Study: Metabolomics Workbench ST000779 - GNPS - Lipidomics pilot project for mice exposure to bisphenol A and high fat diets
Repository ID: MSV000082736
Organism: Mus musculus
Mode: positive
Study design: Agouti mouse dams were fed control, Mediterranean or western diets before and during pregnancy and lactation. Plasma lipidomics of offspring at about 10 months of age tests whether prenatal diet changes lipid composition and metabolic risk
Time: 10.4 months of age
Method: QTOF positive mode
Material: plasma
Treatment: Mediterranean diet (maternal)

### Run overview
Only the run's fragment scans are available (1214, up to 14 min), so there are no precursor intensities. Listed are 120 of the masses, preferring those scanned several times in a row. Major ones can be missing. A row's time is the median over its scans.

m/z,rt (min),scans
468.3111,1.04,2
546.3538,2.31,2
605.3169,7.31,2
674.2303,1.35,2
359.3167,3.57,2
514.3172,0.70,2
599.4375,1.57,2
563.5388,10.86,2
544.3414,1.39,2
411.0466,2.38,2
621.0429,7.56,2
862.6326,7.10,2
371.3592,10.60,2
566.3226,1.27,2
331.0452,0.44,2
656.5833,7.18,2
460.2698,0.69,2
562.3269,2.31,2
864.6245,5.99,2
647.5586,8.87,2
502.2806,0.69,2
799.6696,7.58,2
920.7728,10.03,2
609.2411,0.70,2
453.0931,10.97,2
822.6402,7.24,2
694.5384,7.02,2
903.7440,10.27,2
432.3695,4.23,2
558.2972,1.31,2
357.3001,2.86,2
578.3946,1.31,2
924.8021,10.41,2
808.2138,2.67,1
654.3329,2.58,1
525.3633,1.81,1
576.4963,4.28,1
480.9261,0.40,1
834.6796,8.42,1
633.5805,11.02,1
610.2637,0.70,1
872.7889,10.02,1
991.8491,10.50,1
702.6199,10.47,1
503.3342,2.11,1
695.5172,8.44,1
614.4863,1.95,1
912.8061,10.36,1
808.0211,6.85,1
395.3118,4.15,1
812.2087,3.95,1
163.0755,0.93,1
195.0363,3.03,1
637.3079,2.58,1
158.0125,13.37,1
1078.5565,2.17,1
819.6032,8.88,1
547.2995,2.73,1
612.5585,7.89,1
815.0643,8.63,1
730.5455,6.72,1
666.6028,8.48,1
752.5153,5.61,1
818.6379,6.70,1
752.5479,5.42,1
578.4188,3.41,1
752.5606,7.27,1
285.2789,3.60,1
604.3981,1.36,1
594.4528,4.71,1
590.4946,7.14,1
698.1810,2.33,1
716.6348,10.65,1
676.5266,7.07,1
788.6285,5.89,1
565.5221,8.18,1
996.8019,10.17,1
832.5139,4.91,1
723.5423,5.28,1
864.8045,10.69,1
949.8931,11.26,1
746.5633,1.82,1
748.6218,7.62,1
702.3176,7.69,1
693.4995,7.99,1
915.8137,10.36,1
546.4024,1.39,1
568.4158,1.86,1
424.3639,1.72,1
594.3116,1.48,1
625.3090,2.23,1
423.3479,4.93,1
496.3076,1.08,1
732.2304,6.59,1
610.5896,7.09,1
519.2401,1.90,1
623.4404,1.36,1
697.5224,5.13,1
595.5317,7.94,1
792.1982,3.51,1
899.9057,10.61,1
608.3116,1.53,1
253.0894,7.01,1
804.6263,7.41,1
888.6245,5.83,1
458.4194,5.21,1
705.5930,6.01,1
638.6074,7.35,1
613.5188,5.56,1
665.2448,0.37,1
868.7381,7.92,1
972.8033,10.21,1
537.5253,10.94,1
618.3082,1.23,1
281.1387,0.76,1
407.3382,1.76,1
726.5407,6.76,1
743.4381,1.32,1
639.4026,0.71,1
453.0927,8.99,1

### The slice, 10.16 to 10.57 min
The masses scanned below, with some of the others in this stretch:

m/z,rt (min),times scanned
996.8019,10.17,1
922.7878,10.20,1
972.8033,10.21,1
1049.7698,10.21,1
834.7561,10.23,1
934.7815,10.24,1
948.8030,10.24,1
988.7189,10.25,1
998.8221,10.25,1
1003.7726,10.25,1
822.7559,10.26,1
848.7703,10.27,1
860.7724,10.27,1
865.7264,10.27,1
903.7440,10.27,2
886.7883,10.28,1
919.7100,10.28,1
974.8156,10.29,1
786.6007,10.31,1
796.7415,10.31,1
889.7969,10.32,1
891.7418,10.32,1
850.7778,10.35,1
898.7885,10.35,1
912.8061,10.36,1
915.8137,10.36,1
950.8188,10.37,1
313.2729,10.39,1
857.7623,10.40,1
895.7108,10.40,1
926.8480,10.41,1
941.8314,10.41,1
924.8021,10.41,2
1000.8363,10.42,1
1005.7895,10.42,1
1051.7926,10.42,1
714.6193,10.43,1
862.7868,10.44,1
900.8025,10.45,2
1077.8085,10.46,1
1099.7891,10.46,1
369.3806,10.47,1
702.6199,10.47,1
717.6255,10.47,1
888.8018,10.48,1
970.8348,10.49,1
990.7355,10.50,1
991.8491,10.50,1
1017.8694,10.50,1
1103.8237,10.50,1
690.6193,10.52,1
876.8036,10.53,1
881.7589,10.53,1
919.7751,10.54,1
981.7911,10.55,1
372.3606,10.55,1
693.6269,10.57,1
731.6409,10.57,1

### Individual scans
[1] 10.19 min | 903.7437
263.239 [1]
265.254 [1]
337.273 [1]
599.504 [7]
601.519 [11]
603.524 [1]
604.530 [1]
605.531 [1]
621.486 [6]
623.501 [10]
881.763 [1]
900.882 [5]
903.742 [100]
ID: C57H100NaO6+; most likely C57H100O6 as [M+Na]+. No structure assigned. Class: Glycerolipids.
Peak formulas, by exact mass: 263.239: C18H31O+; 265.254: C18H33O+; 623.501: C39H68NaO4+; 903.742: C57H100NaO6+ precursor

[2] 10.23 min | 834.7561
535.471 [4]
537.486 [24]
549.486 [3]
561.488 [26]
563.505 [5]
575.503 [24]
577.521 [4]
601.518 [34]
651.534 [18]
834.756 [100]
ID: Lipid: TG 49:2 (C52H96O6, [M+NH4]+). Sum composition; the individual chains are not resolved.
Peak formulas, by exact mass: 535.471: C34H63O4+; 537.486: C34H65O4+; 549.486: C35H65O4+; 561.488: C36H65O4+; 563.505: C36H67O4+; 575.503: C37H67O4+; 577.521: C37H69O4+; 834.756: C52H100NO6+ precursor

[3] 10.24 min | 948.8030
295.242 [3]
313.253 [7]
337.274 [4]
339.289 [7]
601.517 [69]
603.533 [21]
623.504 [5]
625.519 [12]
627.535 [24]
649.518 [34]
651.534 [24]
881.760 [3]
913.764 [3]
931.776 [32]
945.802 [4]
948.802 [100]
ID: Lipid: TG 58:8 (C61H102O6, [M+NH4]+).
Peak formulas, by exact mass: 295.242: C22H31+; 313.253: C22H33O+; 337.274: C21H37O3+; 339.289: C21H39O3+; 601.517: C39H69O4+; 603.533: C39H71O4+; 623.504: C41H67O4+; 625.519: C41H69O4+; 627.535: C41H71O4+; 649.518: C43H69O4+; 651.534: C43H71O4+; 881.760: C57H101O6+ (loss of C4H5N); 913.764: C61H101O5+ (loss of H2O + NH3); 931.776: C61H103O6+ (loss of NH3); 948.802: C61H106NO6+ precursor

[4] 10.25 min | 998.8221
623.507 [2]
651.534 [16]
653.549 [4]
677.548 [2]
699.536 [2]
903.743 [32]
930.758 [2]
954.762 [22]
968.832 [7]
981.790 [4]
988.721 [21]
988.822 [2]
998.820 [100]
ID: Level 3: TG 62:11 | C65H104O6 | [M+NH4]+.
Peak formulas, by exact mass: 651.534: C43H71O4+; 653.549: C43H73O4+; 699.536: C47H71O4+; 903.743: C59H99O6+ (loss of C6H9N); 930.758: C60H100NO6+ (loss of C5H8); 981.790: C65H105O6+ (loss of NH3); 998.820: C65H108NO6+ precursor

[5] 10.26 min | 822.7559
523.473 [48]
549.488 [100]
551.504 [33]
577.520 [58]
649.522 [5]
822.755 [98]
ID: [M+NH4]+ of TG 48:1, C51H96O6 (rule-based lipid annotation).
Peak formulas, by exact mass: 523.473: C33H63O4+; 549.488: C35H65O4+; 551.504: C35H67O4+; 577.520: C37H69O4+; 822.755: C51H100NO6+ precursor

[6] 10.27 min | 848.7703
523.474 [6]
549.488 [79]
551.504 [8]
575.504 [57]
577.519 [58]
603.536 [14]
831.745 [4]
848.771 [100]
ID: [M+NH4]+ of TG 50:2, C53H98O6 (rule-based lipid annotation).
Peak formulas, by exact mass: 523.474: C33H63O4+; 549.488: C35H65O4+; 551.504: C35H67O4+; 575.504: C37H67O4+; 577.519: C37H69O4+; 603.536: C39H71O4+; 831.745: C53H99O6+ (loss of NH3); 848.771: C53H102NO6+ precursor

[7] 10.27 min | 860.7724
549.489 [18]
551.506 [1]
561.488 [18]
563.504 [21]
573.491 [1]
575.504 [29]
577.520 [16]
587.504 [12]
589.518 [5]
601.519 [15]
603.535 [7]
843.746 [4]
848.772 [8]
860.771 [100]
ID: Ion formula C54H102NO6+; adduct and structure open.
Peak formulas, by exact mass: 549.489: C35H65O4+; 551.506: C35H67O4+; 561.488: C36H65O4+; 563.504: C36H67O4+; 573.491: C37H65O4+; 575.504: C37H67O4+; 577.520: C37H69O4+; 587.504: C38H67O4+; 589.518: C38H69O4+; 601.519: C39H69O4+; 603.535: C39H71O4+; 843.746: C54H99O6+ (loss of NH3); 860.771: C54H102NO6+ precursor

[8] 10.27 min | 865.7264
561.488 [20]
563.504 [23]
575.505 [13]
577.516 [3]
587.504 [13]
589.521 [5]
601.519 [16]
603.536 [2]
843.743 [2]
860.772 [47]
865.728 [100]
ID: Ion formula C54H98NaO6+; adduct and structure open. Class: Glycerolipids. Another ion of the same compound would help confirm this.
Peak formulas, by exact mass: 577.516: C35H70NaO4+; 865.728: C54H98NaO6+ precursor

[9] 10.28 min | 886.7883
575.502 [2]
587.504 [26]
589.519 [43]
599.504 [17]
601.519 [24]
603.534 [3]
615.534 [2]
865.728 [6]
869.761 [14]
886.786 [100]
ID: triacylglycerol; TG 53:4; C56H100O6; [M+NH4]+.
Peak formulas, by exact mass: 575.502: C37H67O4+; 587.504: C38H67O4+; 589.519: C38H69O4+; 599.504: C39H67O4+; 601.519: C39H69O4+; 603.534: C39H71O4+; 615.534: C40H71O4+; 869.761: C56H101O6+ (loss of NH3); 886.786: C56H104NO6+ precursor

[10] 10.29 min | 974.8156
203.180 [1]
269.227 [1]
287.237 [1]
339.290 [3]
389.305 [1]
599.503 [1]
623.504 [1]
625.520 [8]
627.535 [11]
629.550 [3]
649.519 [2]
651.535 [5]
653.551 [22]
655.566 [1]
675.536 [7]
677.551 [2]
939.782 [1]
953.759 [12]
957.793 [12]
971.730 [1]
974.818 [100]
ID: Lipid: TG 60:9 (C63H104O6, [M+NH4]+).
Peak formulas, by exact mass: 203.180: C15H23+; 269.227: C20H29+; 287.237: C20H31O+; 339.290: C21H39O3+; 389.305: C25H41O3+; 599.503: C39H67O4+; 623.504: C41H67O4+; 625.520: C41H69O4+; 627.535: C41H71O4+; 629.550: C41H73O4+; 649.519: C43H69O4+; 651.535: C43H71O4+; 653.551: C43H73O4+; 655.566: C43H75O4+; 675.536: C45H71O4+; 677.551: C45H73O4+; 939.782: C63H103O5+ (loss of H2O + NH3); 957.793: C63H105O6+ (loss of NH3); 974.818: C63H108NO6+ precursor

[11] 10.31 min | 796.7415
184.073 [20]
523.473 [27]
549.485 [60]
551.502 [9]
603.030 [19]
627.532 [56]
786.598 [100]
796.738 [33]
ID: [M+NH4]+ of TG 46:0, C49H94O6 (rule-based lipid annotation).
Peak formulas, by exact mass: 523.473: C33H63O4+; 551.502: C35H67O4+; 796.738: C49H98NO6+ precursor

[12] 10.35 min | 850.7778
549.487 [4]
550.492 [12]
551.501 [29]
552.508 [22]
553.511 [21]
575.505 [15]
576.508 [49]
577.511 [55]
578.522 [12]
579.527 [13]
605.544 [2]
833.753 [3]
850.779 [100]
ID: Ion formula C53H102NO6+; adduct and structure open. What was isolated is the M+2 isotope of that ion.

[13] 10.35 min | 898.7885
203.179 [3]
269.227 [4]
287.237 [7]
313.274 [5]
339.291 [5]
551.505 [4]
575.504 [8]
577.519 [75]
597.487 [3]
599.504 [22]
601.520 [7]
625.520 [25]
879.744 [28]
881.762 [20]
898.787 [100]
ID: Comes out with scan 1, and the two masses fit one molecule, C57H100O6, as [M+Na]+ there and [M+NH4]+ here. triacylglycerol; TG 54:5; C57H100O6; [M+NH4]+. Sum composition; the individual chains are not resolved.
Peak formulas, by exact mass: 203.179: C15H23+; 269.227: C20H29+; 287.237: C20H31O+; 313.274: C19H37O3+; 339.291: C21H39O3+; 551.505: C35H67O4+; 575.504: C37H67O4+; 577.519: C37H69O4+; 597.487: C39H65O4+; 599.504: C39H67O4+; 601.520: C39H69O4+; 625.520: C41H69O4+; 881.762: C57H101O6+ (loss of NH3); 898.787: C57H104NO6+ precursor

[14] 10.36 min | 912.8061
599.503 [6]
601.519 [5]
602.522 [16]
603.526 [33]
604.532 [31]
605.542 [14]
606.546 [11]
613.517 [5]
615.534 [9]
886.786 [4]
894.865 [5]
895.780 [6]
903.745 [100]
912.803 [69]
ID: Ion formula C58H106NO6+; adduct and structure open.

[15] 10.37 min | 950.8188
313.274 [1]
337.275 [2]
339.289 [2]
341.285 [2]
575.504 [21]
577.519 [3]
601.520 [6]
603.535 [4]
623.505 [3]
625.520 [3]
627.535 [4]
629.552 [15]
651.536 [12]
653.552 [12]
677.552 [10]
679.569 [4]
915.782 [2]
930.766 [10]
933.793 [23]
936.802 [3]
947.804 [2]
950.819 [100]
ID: triacylglycerol; TG 58:7; C61H104O6; [M+NH4]+.
Peak formulas, by exact mass: 313.274: C19H37O3+; 337.275: C21H37O3+; 339.289: C21H39O3+; 341.285: C24H37O+; 575.504: C37H67O4+; 577.519: C37H69O4+; 601.520: C39H69O4+; 603.535: C39H71O4+; 623.505: C41H67O4+; 625.520: C41H69O4+; 627.535: C41H71O4+; 629.552: C41H73O4+; 651.536: C43H71O4+; 653.552: C43H73O4+; 677.552: C45H73O4+; 679.569: C45H75O4+; 915.782: C61H103O5+ (loss of H2O + NH3); 933.793: C61H105O6+ (loss of NH3); 936.802: C60H106NO6+ (loss of CH2); 950.819: C61H108NO6+ precursor

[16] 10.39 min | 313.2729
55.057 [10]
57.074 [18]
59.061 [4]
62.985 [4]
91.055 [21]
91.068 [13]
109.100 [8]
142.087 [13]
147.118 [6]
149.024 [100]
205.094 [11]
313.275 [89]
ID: Low-mass fragments fit 91.055 C7H7+. Commonly read as 91.055 (benzyl or tropylium), though other structures fit.

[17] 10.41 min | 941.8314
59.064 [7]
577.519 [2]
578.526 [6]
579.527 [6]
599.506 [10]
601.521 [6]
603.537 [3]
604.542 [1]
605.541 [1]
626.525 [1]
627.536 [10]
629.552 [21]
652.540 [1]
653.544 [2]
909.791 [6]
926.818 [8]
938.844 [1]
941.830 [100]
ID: Ion formula C59H109N2O6+; adduct and structure open. Another ion of the same compound would help confirm this.
Peak formulas, by exact mass: 579.527: C39H67N2O+; 599.506: C39H67O4+; 601.521: C39H69O4+; 603.537: C39H71O4+; 629.552: C41H73O4+; 653.544: C38H73N2O6+; 941.830: C59H109N2O6+ precursor

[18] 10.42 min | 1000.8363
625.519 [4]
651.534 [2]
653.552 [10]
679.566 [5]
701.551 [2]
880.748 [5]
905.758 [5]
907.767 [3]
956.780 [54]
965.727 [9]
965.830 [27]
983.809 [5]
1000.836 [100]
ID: C65H110NO6+; most likely C65H106O6 as [M+NH4]+. No structure assigned.
Peak formulas, by exact mass: 625.519: C41H69O4+; 651.534: C43H71O4+; 653.552: C43H73O4+; 679.566: C45H75O4+; 701.551: C47H73O4+; 880.748: C64H96O+•; 905.758: C59H101O6+ (loss of C6H9N); 956.780: C63H104O6+•; 983.809: C65H107O6+ (loss of NH3); 1000.836: C65H110NO6+ precursor

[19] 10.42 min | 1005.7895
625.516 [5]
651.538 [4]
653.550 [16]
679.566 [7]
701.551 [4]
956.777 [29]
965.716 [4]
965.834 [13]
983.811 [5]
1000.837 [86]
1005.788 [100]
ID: Appears at about the same time as scan 18, and the two masses fit one molecule, C65H106O6, as [M+NH4]+ there and [M+Na]+ here. So this ion is probably C65H106NaO6+.

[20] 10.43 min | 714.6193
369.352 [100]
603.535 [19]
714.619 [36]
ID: cholesteryl ester; CE 22:6; C49H76O2; [M+NH4]+. The chain is known only by its carbons and double bonds.
Peak formulas, by exact mass: 369.352: C27H45+; 603.535: C42H69NO+•; 714.619: C49H80NO2+ precursor

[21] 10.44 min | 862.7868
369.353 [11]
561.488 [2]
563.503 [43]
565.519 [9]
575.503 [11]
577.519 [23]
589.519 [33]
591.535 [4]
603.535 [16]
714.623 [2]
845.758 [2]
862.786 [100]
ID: triacylglycerol; TG 51:2; C54H100O6; [M+NH4]+. Sum composition; the individual chains are not resolved.
Peak formulas, by exact mass: 369.353: C27H45+; 561.488: C36H65O4+; 563.503: C36H67O4+; 565.519: C36H69O4+; 575.503: C37H67O4+; 577.519: C37H69O4+; 589.519: C38H69O4+; 591.535: C38H71O4+; 603.535: C39H71O4+; 845.758: C54H101O6+ (loss of NH3); 862.786: C54H104NO6+ precursor

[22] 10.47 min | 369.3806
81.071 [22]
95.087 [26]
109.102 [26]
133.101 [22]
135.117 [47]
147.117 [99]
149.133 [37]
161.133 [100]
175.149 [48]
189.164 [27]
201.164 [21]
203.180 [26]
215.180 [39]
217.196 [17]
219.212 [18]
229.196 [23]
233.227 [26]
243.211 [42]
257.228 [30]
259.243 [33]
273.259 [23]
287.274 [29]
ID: Low-mass fragments fit 161.133 C12H17+, 149.133 C11H17+, 147.117 C11H15+, 135.117 C10H15+, 133.101 C10H13+, 109.102 C8H13+.

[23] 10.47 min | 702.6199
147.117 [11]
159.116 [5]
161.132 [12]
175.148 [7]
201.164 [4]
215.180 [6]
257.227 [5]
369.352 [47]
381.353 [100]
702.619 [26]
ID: Ion formula C48H80NO2+; adduct and structure open.
Peak formulas, by exact mass: 147.117: C11H15+; 161.132: C12H17+; 175.148: C13H19+; 201.164: C15H21+; 215.180: C16H23+; 257.227: C19H29+; 369.352: C27H45+; 381.353: C28H45+; 702.619: C48H80NO2+ precursor

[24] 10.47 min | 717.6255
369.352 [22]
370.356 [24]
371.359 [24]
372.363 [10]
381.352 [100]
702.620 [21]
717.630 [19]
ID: Formula candidates: C43H81N4O4+, score 0.16.

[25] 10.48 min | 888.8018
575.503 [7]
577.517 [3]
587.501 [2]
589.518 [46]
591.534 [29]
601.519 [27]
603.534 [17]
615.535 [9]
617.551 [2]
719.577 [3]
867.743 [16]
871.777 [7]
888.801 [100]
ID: Level 3: TG 53:3 | C56H102O6 | [M+NH4]+.
Peak formulas, by exact mass: 575.503: C37H67O4+; 577.517: C37H69O4+; 589.518: C38H69O4+; 591.534: C38H71O4+; 601.519: C39H69O4+; 603.534: C39H71O4+; 615.535: C40H71O4+; 617.551: C40H73O4+; 871.777: C56H103O6+ (loss of NH3); 888.801: C56H106NO6+ precursor

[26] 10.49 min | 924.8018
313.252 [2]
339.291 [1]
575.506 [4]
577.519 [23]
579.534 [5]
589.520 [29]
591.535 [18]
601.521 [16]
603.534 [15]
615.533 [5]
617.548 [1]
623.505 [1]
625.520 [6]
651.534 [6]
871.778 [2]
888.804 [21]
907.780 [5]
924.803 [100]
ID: Ion formula C59H106NO6+; adduct and structure open.
Peak formulas, by exact mass: 313.252: C22H33O+; 339.291: C21H39O3+; 575.506: C37H67O4+; 577.519: C37H69O4+; 579.534: C37H71O4+; 589.520: C38H69O4+; 591.535: C38H71O4+; 601.521: C39H69O4+; 603.534: C39H71O4+; 615.533: C40H71O4+; 617.548: C40H73O4+; 623.505: C41H67O4+; 625.520: C41H69O4+; 651.534: C43H71O4+; 871.778: C56H103O6+ (loss of C3H3N); 907.780: C59H103O6+ (loss of NH3); 924.803: C59H106NO6+ precursor

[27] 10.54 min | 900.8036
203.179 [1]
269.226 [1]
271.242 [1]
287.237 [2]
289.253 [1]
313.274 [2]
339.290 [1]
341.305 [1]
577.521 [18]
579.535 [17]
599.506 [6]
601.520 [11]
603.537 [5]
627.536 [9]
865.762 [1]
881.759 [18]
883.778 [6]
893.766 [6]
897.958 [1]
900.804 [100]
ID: Lipid: TG 54:4 (C57H102O6, [M+NH4]+).
Peak formulas, by exact mass: 203.179: C15H23+; 269.226: C20H29+; 271.242: C20H31+; 287.237: C20H31O+; 289.253: C20H33O+; 313.274: C19H37O3+; 339.290: C21H39O3+; 341.305: C21H41O3+; 577.521: C37H69O4+; 579.535: C37H71O4+; 599.506: C39H67O4+; 601.520: C39H69O4+; 603.537: C39H71O4+; 627.536: C41H71O4+; 865.762: C57H101O5+ (loss of H2O + NH3); 883.778: C57H103O6+ (loss of NH3); 900.804: C57H106NO6+ precursor

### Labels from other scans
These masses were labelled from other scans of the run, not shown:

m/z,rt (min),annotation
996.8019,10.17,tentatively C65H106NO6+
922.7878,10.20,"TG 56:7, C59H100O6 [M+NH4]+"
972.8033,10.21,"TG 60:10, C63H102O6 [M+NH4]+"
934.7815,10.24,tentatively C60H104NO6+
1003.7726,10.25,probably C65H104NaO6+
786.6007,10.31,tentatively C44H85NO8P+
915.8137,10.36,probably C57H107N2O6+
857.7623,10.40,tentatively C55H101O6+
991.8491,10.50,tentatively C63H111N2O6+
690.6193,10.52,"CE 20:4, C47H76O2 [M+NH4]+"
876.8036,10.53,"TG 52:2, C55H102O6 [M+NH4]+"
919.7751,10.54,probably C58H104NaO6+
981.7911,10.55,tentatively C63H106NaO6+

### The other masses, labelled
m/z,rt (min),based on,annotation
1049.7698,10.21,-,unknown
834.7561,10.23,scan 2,"TG 49:2, C52H96O6 [M+NH4]+"
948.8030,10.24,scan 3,"TG 58:8, C61H102O6 [M+NH4]+"
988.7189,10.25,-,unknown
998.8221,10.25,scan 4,"TG 62:11, C65H104O6 [M+NH4]+"
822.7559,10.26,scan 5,"TG 48:1, C51H96O6 [M+NH4]+"
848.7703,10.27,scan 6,"TG 50:2, C53H98O6 [M+NH4]+"
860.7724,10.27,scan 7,C54H102NO6+
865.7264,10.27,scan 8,probably C54H98NaO6+
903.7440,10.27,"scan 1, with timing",probably [M+Na]+ of the molecule that gives 898.7885 (TG 54:5)
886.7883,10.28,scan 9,"TG 53:4, C56H100O6 [M+NH4]+"
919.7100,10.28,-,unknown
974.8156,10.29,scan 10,"TG 60:9, C63H104O6 [M+NH4]+"
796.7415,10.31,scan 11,"TG 46:0, C49H94O6 [M+NH4]+"
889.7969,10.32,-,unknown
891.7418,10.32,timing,probably [M+Na]+ of the molecule that gives 886.7883 (TG 53:4)
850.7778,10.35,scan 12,perhaps an isotope peak of C53H102NO6+
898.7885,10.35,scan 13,"TG 54:5, C57H100O6 [M+NH4]+"
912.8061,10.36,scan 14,probably C58H106NO6+
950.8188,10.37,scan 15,"TG 58:7, C61H104O6 [M+NH4]+"
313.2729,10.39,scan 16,unknown
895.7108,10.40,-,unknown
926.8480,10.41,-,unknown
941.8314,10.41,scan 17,probably C59H109N2O6+
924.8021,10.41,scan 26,C59H106NO6+
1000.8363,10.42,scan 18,probably C65H106O6 [M+NH4]+
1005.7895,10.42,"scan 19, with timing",probably [M+Na]+ of the molecule that gives 1000.8363 (C65H106O6)
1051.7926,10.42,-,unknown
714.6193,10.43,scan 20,"CE 22:6, C49H76O2 [M+NH4]+"
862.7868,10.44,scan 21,"TG 51:2, C54H100O6 [M+NH4]+"
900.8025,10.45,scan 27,"TG 54:4, C57H102O6 [M+NH4]+"
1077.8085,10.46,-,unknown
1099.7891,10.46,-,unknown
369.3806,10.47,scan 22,unknown
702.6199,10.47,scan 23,C48H80NO2+
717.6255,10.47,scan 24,unknown
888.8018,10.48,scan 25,"TG 53:3, C56H102O6 [M+NH4]+"
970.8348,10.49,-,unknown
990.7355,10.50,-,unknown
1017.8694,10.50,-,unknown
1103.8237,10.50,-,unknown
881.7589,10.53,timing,probably [M+Na]+ of the molecule that gives 876.8036 (TG 52:2)
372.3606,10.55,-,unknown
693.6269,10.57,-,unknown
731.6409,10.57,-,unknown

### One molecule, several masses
- At 10.28 min, 2 masses probably come from one molecule, TG 53:4 (C56H100O6): 886.7883 [M+NH4]+ and 891.7418 [M+Na]+.
- At 10.35 min, 2 masses probably come from one molecule, TG 54:5 (C57H100O6): 898.7885 [M+NH4]+ and 903.7440 [M+Na]+.
- At 10.42 min, 2 masses probably come from one molecule, C65H106O6: 1000.8363 [M+NH4]+ and 1005.7895 [M+Na]+.
- At 10.53 min, 2 masses probably come from one molecule, TG 52:2 (C55H102O6): 876.8036 [M+NH4]+ and 881.7589 [M+Na]+.